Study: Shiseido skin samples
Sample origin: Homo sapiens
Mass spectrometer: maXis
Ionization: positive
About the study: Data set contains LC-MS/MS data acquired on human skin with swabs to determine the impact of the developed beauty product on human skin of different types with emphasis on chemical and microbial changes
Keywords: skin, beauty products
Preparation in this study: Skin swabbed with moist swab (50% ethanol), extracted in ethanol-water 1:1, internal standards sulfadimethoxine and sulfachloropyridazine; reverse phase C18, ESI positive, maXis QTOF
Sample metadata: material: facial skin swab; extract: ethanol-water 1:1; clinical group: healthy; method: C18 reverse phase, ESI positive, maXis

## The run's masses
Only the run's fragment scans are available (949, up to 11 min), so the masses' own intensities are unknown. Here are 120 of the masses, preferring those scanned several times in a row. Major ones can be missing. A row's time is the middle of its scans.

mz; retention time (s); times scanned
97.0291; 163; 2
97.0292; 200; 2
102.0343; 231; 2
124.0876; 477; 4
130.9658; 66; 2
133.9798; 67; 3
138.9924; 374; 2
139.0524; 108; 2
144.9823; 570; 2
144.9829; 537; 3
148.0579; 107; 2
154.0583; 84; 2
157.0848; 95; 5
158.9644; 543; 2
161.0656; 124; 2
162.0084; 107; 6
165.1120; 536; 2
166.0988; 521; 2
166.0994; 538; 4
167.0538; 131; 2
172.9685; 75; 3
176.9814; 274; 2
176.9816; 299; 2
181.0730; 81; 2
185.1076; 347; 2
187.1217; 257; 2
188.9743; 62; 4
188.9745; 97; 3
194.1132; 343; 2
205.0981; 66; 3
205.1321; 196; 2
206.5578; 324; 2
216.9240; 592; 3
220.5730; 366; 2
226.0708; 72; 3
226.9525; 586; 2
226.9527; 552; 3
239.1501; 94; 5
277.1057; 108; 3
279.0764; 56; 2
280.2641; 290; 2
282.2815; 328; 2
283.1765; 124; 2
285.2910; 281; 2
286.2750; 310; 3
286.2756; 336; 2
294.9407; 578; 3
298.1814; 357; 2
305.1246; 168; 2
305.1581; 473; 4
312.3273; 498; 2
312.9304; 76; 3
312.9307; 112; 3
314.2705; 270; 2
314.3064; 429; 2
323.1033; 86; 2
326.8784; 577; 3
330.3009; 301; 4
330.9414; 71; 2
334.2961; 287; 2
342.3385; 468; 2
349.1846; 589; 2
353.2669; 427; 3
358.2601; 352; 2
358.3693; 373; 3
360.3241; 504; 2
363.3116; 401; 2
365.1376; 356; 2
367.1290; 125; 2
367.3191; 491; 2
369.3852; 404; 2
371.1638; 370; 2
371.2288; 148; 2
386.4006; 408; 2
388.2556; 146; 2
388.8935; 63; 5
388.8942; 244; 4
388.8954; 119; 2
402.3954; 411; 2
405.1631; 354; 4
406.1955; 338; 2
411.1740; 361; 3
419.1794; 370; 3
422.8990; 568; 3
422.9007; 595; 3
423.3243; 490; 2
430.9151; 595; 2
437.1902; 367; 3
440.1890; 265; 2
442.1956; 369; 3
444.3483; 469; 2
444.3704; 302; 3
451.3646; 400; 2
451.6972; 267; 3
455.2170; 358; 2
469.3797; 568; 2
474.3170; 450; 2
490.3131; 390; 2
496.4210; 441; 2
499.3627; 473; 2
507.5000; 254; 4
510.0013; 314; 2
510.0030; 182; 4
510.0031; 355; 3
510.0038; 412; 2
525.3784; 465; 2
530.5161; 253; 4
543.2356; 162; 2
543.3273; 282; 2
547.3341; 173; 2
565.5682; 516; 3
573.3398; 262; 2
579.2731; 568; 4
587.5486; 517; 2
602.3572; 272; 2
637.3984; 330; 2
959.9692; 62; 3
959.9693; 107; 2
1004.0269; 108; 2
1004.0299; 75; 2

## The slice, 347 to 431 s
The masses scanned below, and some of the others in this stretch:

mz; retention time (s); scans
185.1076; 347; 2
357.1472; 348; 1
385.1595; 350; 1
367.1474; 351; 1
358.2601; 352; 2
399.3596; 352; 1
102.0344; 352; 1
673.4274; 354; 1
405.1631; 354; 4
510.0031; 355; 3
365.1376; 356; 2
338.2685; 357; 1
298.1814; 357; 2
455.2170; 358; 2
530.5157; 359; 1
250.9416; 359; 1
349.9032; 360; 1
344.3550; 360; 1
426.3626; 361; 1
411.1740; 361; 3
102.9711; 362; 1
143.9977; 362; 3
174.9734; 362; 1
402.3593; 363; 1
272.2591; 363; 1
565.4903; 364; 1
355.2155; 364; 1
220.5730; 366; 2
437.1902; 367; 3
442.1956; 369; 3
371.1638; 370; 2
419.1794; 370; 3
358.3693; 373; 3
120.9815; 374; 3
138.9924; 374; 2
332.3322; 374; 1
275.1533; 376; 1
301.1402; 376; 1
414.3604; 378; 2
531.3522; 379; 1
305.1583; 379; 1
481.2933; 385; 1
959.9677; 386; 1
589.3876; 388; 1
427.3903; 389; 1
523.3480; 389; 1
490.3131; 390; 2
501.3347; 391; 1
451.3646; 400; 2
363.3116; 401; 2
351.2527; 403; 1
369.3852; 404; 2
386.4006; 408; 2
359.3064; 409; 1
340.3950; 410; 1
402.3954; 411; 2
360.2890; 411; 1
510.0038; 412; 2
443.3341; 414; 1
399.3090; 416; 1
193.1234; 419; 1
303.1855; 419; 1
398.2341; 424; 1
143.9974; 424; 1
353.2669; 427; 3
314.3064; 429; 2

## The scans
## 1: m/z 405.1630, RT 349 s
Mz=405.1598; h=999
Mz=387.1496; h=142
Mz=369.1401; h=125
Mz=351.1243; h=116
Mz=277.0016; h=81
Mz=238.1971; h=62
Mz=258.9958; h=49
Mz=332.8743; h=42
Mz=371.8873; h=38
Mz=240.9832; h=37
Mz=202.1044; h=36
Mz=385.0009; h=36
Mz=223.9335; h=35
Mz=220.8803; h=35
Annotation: Neutral losses: H2O to 387.1496, 2 H2O to 369.1401.

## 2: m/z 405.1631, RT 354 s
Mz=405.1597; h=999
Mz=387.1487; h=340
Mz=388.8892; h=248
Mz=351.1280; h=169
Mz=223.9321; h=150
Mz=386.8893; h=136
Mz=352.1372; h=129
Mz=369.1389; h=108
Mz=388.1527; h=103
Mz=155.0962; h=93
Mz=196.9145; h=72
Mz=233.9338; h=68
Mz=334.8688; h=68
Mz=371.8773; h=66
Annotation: Neutral losses: 2 H2O to 369.1389.

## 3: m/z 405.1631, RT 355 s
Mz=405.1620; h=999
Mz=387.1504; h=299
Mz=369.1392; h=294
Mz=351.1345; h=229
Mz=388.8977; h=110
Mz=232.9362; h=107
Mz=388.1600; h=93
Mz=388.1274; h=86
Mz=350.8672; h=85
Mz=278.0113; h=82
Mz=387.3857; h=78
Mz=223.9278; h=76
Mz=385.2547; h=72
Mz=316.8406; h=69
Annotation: Neutral losses: H2O to 387.1504, 2 H2O to 369.1392, 3 H2O to 351.1345. Formula candidates: C15H25N4O9+ 0.19.

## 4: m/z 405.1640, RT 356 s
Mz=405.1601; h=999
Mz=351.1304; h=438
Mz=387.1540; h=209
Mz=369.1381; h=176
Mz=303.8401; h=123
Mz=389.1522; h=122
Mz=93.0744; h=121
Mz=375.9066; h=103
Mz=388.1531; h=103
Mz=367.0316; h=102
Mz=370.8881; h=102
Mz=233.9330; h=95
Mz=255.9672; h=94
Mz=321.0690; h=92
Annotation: Neutral losses: H2O to 387.1540, 3 H2O to 351.1304.

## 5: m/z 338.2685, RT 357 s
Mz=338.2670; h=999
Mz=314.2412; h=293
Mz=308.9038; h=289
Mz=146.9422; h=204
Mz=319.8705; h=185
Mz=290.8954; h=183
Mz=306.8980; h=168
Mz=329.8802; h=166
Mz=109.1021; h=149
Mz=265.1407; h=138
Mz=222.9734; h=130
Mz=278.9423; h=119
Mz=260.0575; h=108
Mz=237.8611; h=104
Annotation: Ion formula probably C20H36NO3+. A better scan would help confirm this.

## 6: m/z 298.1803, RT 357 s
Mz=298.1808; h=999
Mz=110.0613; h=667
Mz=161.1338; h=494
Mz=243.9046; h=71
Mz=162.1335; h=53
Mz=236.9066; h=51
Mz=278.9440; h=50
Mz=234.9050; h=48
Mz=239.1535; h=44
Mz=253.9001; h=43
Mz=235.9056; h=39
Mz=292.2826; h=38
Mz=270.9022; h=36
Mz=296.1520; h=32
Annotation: Tentatively ibuprofen piconol, CC(C)Cc1ccc(C(C)C(=O)OCc2ccccn2)cc1 (C19H23NO2, [M+H]+). Class: Prenol lipids. A better scan would help confirm this.
Candidates for C19H23NO2 [M+H]+, with the chance of each:
ibuprofen piconol, CC(C)Cc1ccc(C(C)C(=O)OCc2ccccn2)cc1, p=0.66
none of these, p=0.34
Peak formulas, by exact mass:
m/z 110.0613 C6H8NO+
m/z 161.1338 C12H17+
m/z 298.1808 precursor

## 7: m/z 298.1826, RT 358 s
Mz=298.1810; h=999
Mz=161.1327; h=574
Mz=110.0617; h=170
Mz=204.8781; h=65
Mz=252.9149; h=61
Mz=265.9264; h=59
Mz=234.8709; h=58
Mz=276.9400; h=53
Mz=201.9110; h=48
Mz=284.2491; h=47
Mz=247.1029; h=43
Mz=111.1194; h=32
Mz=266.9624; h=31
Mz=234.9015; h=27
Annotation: [M+H]+ of C19H23NO2, probably ibuprofen piconol, CC(C)Cc1ccc(C(C)C(=O)OCc2ccccn2)cc1. Class: Prenol lipids.
Candidates for C19H23NO2 [M+H]+, with the chance of each:
ibuprofen piconol, CC(C)Cc1ccc(C(C)C(=O)OCc2ccccn2)cc1, p=0.71
N-(2-hydroxyphenyl)-2-[4-(2-methylpropyl)phenyl]propanamide, CC(C)Cc1ccc(C(C)C(=O)Nc2ccccc2O)cc1, p=0.03
none of these, p=0.26
Peak formulas, by exact mass:
m/z 110.0617 C6H8NO+ (piece *OCc1ccccn1)
m/z 161.1327 C12H17+ (piece *C(C)c1ccc(CC(C)C)cc1)
m/z 298.1810 precursor

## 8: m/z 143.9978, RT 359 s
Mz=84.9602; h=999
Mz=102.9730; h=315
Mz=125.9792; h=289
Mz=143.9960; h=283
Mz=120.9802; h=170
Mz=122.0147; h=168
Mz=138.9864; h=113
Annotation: Likely inorganic or metal-containing ion.

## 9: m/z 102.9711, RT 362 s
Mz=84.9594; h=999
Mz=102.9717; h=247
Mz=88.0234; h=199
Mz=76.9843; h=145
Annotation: Likely inorganic or metal-containing ion.

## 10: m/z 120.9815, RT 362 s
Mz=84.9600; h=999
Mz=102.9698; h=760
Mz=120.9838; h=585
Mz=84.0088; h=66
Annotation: Probably not a sample metabolite as such: calcium adduct ion, CaCH5O4+. A better scan would help confirm this.

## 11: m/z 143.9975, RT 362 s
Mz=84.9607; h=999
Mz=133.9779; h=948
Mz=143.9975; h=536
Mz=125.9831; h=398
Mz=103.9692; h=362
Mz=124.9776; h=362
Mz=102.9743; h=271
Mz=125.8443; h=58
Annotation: Likely inorganic or metal-containing ion.

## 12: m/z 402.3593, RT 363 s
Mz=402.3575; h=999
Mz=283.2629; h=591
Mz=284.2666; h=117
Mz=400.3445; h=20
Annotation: Ion formula probably C23H48NO4+.
Candidates, with the chance of each:
2-hexadecanoyloxyethyl-bis(2-hydroxyethyl)-methylazanium, CCCCCCCCCCCCCCCC(=O)OCC[N+](C)(CCO)CCO as [M]+, p=0.49
2-[2-[2-(methylamino)ethoxy]ethoxy]ethyl hexadecanoate, CCCCCCCCCCCCCCCC(=O)OCCOCCOCCNC as [M+H]+, p=0.06
none of these, p=0.45
Peak formulas, by exact mass:
m/z 283.2629 C18H35O2+
m/z 402.3575 precursor

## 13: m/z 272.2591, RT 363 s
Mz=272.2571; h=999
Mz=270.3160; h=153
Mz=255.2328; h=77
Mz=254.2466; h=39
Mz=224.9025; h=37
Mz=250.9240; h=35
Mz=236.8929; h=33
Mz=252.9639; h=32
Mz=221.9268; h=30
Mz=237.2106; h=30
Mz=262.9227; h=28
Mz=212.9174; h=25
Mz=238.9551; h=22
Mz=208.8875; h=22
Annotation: Ion formula probably C16H34NO2+.

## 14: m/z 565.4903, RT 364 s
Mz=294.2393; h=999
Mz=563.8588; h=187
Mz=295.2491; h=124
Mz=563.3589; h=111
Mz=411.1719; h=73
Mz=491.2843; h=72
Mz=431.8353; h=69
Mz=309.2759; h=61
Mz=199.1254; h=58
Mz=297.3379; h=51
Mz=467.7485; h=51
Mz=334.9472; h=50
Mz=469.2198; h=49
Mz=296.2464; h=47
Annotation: C32H66N2NaO4+; most likely C16H33NO2 as [2M+Na]+. No structure assigned. Another ion of the same compound would help confirm this.
Peak formulas, by exact mass:
m/z 294.2393 C16H33NNaO2+

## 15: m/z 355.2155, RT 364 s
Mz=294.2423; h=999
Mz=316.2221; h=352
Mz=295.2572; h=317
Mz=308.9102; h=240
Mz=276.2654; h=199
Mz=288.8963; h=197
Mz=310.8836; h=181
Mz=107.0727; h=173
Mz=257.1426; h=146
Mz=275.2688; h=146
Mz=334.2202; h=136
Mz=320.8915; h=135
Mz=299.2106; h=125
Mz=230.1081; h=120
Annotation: Ion formula probably C16H35O6S+. A better scan would help confirm this. Much of the strong signal is not assigned to this ion.

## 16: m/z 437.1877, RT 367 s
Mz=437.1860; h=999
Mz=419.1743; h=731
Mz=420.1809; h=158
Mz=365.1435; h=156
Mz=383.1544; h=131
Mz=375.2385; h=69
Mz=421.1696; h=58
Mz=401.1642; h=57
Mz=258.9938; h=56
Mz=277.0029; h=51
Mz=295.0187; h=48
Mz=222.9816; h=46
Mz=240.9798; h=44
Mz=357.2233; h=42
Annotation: Neutral losses: H2O to 419.1743, 3 H2O to 383.1544. Formula candidates: C16H29N4O10+ 0.21; C18H34N2O6PS+ 0.15.

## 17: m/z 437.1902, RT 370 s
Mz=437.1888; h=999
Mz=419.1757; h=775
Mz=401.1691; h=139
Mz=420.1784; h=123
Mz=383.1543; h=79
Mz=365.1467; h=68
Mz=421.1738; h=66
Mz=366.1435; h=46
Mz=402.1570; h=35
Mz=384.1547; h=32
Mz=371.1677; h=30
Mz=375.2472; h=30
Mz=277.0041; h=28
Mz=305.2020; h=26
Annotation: Neutral losses: 2 H2O to 401.1691. Formula candidates: C19H30N2NaO8+ 0.71; C25H29N2O3S+ 0.22. Top candidate: [M+Na]+ of C19H30N2O8.

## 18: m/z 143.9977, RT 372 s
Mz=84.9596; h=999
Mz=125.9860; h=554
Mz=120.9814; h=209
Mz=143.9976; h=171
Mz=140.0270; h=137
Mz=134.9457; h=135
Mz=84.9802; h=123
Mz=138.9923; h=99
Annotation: Likely inorganic or metal-containing ion.

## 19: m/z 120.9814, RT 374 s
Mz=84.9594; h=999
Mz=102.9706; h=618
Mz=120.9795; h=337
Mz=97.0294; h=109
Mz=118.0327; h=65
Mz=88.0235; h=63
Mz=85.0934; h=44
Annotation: Likely inorganic or metal-containing ion. A better scan would help confirm this.

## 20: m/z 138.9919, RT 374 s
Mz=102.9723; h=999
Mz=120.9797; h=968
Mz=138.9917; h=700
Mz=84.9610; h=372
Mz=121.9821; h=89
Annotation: Likely inorganic or metal-containing ion.

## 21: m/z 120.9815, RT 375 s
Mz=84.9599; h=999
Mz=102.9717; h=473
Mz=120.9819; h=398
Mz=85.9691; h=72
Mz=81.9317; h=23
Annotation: Likely inorganic or metal-containing ion. A better scan would help confirm this.

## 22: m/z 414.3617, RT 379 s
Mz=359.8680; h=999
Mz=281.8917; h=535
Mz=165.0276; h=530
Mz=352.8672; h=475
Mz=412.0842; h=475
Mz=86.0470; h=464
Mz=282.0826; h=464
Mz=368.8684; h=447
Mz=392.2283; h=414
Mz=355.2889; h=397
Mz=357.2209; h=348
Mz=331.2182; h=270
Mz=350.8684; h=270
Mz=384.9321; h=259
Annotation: Ion formula probably C24H48NO4+. A better scan would help confirm this.

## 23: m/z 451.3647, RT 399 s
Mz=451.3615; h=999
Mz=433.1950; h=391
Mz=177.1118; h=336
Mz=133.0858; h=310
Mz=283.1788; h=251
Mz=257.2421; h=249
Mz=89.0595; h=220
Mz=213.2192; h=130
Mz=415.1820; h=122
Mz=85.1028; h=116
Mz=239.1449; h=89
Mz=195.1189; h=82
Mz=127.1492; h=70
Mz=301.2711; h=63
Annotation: C24H51O7+; most likely C24H50O7 as [M+H]+. No structure assigned. Class: Organooxygen compounds.
Candidates for C24H50O7 [M+H]+, with the chance of each:
Hexaethylene glycol monododecyl ether, CCCCCCCCCCCCOCCOCCOCCOCCOCCOCCO, p=0.46
none of these, p=0.54
Peak formulas, by exact mass:
m/z 85.1028 C6H13+
m/z 127.1492 C9H19+
m/z 213.2192 C14H29O+
m/z 283.1788 C12H27O7+
m/z 301.2711 C18H37O3+
m/z 451.3615 precursor

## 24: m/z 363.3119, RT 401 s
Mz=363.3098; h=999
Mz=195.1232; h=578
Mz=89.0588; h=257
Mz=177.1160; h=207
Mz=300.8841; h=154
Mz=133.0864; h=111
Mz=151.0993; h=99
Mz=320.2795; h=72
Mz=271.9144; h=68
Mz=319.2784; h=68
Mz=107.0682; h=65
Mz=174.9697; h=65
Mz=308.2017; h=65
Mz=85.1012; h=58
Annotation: C20H43O5+; most likely C20H42O5 as [M+H]+. No structure assigned. Class: Organooxygen compounds.
Candidates for C20H42O5 [M+H]+, with the chance of each:
3,6,9,12-Tetraoxatetracosan-1-ol, CCCCCCCCCCCCOCCOCCOCCOCCO, p=0.42
2-[2-[2-[2-(3-methylundecoxy)ethoxy]ethoxy]ethoxy]ethanol, CCCCCCCCC(C)CCOCCOCCOCCOCCO, p=0.05
2-[2-[2-[2-(2-methylundecoxy)ethoxy]ethoxy]ethoxy]ethanol, CCCCCCCCCC(C)COCCOCCOCCOCCO, p=0.05
2-[2-[2-(2-dodecan-5-yloxyethoxy)ethoxy]ethoxy]ethanol, CCCCCCCC(CCCC)OCCOCCOCCOCCO, p=0.05
none of these, p=0.43
Peak formulas, by exact mass:
m/z 85.1012 C6H13+
m/z 195.1232 C8H19O5+
m/z 363.3098 precursor

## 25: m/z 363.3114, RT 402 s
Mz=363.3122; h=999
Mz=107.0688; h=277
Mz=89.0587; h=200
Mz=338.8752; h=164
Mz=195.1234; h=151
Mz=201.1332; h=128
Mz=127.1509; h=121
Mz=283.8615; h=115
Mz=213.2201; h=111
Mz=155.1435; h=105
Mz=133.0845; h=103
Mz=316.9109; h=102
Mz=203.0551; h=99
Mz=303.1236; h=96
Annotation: Ion formula C20H43O5+; adduct and structure open. A better scan would help confirm this.

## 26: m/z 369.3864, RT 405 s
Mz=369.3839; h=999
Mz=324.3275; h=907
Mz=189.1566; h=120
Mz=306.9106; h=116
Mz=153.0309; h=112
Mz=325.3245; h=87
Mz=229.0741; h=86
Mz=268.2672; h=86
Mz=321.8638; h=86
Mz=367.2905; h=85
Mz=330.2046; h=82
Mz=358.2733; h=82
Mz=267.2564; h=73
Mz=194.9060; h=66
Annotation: Likely Stearamidopropyl dimethylamine, CCCCCCCCCCCCCCCCCC(=O)NCCCN(C)C or a close isomer (C23H48N2O, [M+H]+). Class: Fatty Acyls. A better scan would help confirm this.
Peak formulas, by exact mass:
m/z 324.3275 C21H42NO+ (loss of C2H7N)
m/z 325.3245 C20H41N2O+ (loss of C3H8)
m/z 369.3839 precursor

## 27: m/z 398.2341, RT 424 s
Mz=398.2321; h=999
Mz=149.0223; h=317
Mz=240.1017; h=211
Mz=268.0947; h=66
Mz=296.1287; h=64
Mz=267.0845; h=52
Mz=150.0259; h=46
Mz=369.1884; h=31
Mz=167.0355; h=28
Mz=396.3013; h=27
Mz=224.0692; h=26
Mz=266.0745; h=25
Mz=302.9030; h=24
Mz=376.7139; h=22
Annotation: Tentatively Diethylamino hydroxybenzoyl hexyl benzoate, CCCCCCOC(=O)c1ccccc1C(=O)c1ccc(N(CC)CC)cc1O (C24H31NO4, [M+H]+). Class: Benzene and substituted derivatives.
Candidates for C24H31NO4 [M+H]+, with the chance of each:
Diethylamino hydroxybenzoyl hexyl benzoate, CCCCCCOC(=O)c1ccccc1C(=O)c1ccc(N(CC)CC)cc1O, p=0.58
hexyl 2-[3-(diethylamino)-2-hydroxybenzoyl]benzoate, CCCCCCOC(=O)c1ccccc1C(=O)c1cccc(N(CC)CC)c1O, p=0.07
hexyl 2-[2-(diethylamino)-4-hydroxybenzoyl]benzoate, CCCCCCOC(=O)c1ccccc1C(=O)c1ccc(O)cc1N(CC)CC, p=0.05
hexyl 2-[5-(diethylamino)-2-hydroxybenzoyl]benzoate, CCCCCCOC(=O)c1ccccc1C(=O)c1cc(N(CC)CC)ccc1O, p=0.04
none of these, p=0.26
Peak formulas, by exact mass:
m/z 149.0223 C8H5O3+
m/z 167.0355 C8H7O4+
m/z 224.0692 C14H10NO2+
m/z 240.1017 C15H14NO2+
m/z 268.0947 C16H14NO3+
m/z 296.1287 C18H18NO3+
m/z 398.2321 precursor

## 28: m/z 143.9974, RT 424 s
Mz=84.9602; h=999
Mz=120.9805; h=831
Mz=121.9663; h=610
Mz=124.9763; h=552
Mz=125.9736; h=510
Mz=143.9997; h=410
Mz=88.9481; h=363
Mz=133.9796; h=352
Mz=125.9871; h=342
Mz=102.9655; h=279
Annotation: Likely inorganic or metal-containing ion.

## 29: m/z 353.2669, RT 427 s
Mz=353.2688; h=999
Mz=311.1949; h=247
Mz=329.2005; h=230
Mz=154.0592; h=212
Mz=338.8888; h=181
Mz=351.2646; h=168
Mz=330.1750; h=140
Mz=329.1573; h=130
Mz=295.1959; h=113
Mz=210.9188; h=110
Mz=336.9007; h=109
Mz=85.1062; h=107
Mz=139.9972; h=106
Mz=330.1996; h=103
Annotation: Ion formula C19H38NaO4+; adduct and structure open. Another ion of the same compound would help confirm this. Much of the strong signal is not assigned to this ion.

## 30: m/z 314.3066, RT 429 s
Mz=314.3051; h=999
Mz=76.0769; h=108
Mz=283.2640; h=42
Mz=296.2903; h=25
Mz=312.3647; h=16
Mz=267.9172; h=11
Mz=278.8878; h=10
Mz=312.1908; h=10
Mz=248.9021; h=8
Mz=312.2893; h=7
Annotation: [M+H]+ of C19H39NO2; a weak lead is R-Palmitoyl-(2-methyl) Ethanolamide, CCCCCCCCCCCCCCCC(=O)NCC(C)O or something close to it.
Peak formulas, by exact mass:
m/z 76.0769 C3H10NO+
m/z 283.2640 C18H35O2+ (loss of CH5N)
m/z 314.3051 precursor

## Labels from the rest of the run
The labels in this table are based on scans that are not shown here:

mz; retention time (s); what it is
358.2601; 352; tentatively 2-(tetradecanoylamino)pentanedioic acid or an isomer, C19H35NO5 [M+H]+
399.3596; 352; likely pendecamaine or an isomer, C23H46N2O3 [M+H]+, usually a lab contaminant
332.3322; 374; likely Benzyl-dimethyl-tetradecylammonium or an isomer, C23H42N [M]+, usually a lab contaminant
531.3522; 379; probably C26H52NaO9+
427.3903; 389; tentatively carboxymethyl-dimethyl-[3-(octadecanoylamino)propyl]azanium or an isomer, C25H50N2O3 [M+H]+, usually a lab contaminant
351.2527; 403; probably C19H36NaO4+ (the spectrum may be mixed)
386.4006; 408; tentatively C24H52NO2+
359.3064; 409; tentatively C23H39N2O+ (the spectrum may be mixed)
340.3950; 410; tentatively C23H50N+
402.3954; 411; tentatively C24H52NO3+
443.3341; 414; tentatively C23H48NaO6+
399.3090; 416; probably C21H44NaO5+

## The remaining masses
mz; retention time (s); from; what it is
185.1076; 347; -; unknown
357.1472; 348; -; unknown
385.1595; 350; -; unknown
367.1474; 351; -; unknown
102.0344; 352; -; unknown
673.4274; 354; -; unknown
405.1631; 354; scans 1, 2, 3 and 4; unknown
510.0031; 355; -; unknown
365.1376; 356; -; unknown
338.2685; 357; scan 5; tentatively C20H36NO3+
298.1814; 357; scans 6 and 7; likely ibuprofen piconol, C19H23NO2 [M+H]+
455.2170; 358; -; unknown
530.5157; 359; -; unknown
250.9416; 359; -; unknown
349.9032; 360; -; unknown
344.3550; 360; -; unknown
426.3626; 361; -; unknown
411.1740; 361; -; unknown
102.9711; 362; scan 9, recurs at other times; probably an inorganic or metal-containing ion (perhaps background, or a peak's tail)
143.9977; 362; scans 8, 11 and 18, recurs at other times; probably an inorganic or metal-containing ion (perhaps background, or a peak's tail)
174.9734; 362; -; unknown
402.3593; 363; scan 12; tentatively C23H48NO4+
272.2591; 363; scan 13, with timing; probably [M+H]+ of the molecule that gives 565.4903 (C16H33NO2)
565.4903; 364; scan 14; probably C16H33NO2 [2M+Na]+
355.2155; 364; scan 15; tentatively C16H35O6S+ (the spectrum may be mixed)
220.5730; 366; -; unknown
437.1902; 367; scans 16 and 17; unknown
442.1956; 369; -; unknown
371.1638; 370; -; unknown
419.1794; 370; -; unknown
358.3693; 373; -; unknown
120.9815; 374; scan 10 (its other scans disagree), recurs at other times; probably a calcium adduct ion (perhaps background, or a peak's tail)
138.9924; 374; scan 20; probably an inorganic or metal-containing ion
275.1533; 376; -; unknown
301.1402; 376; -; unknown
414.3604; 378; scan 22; tentatively C24H48NO4+
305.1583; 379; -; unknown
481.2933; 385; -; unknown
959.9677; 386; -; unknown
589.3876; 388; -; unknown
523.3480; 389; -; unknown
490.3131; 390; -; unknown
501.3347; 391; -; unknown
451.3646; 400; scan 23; probably C24H50O7 [M+H]+
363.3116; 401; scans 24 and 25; probably C20H42O5 [M+H]+
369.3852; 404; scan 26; likely Stearamidopropyl dimethylamine or an isomer, C23H48N2O [M+H]+, usually a lab contaminant
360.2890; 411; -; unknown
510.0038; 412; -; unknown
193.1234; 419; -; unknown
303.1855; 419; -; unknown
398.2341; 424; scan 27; tentatively Diethylamino hydroxybenzoyl hexyl benzoate, C24H31NO4 [M+H]+
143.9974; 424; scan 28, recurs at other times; probably an inorganic or metal-containing ion (perhaps background, or a peak's tail)
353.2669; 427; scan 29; probably C19H38NaO4+ (the spectrum may be mixed)
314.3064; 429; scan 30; tentatively R-Palmitoyl-(2-methyl) Ethanolamide or an isomer, C19H39NO2 [M+H]+

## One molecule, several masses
- At 364 s, 2 masses probably come from one molecule, C16H33NO2: 565.4903 [2M+Na]+ and 272.2591 [M+H]+.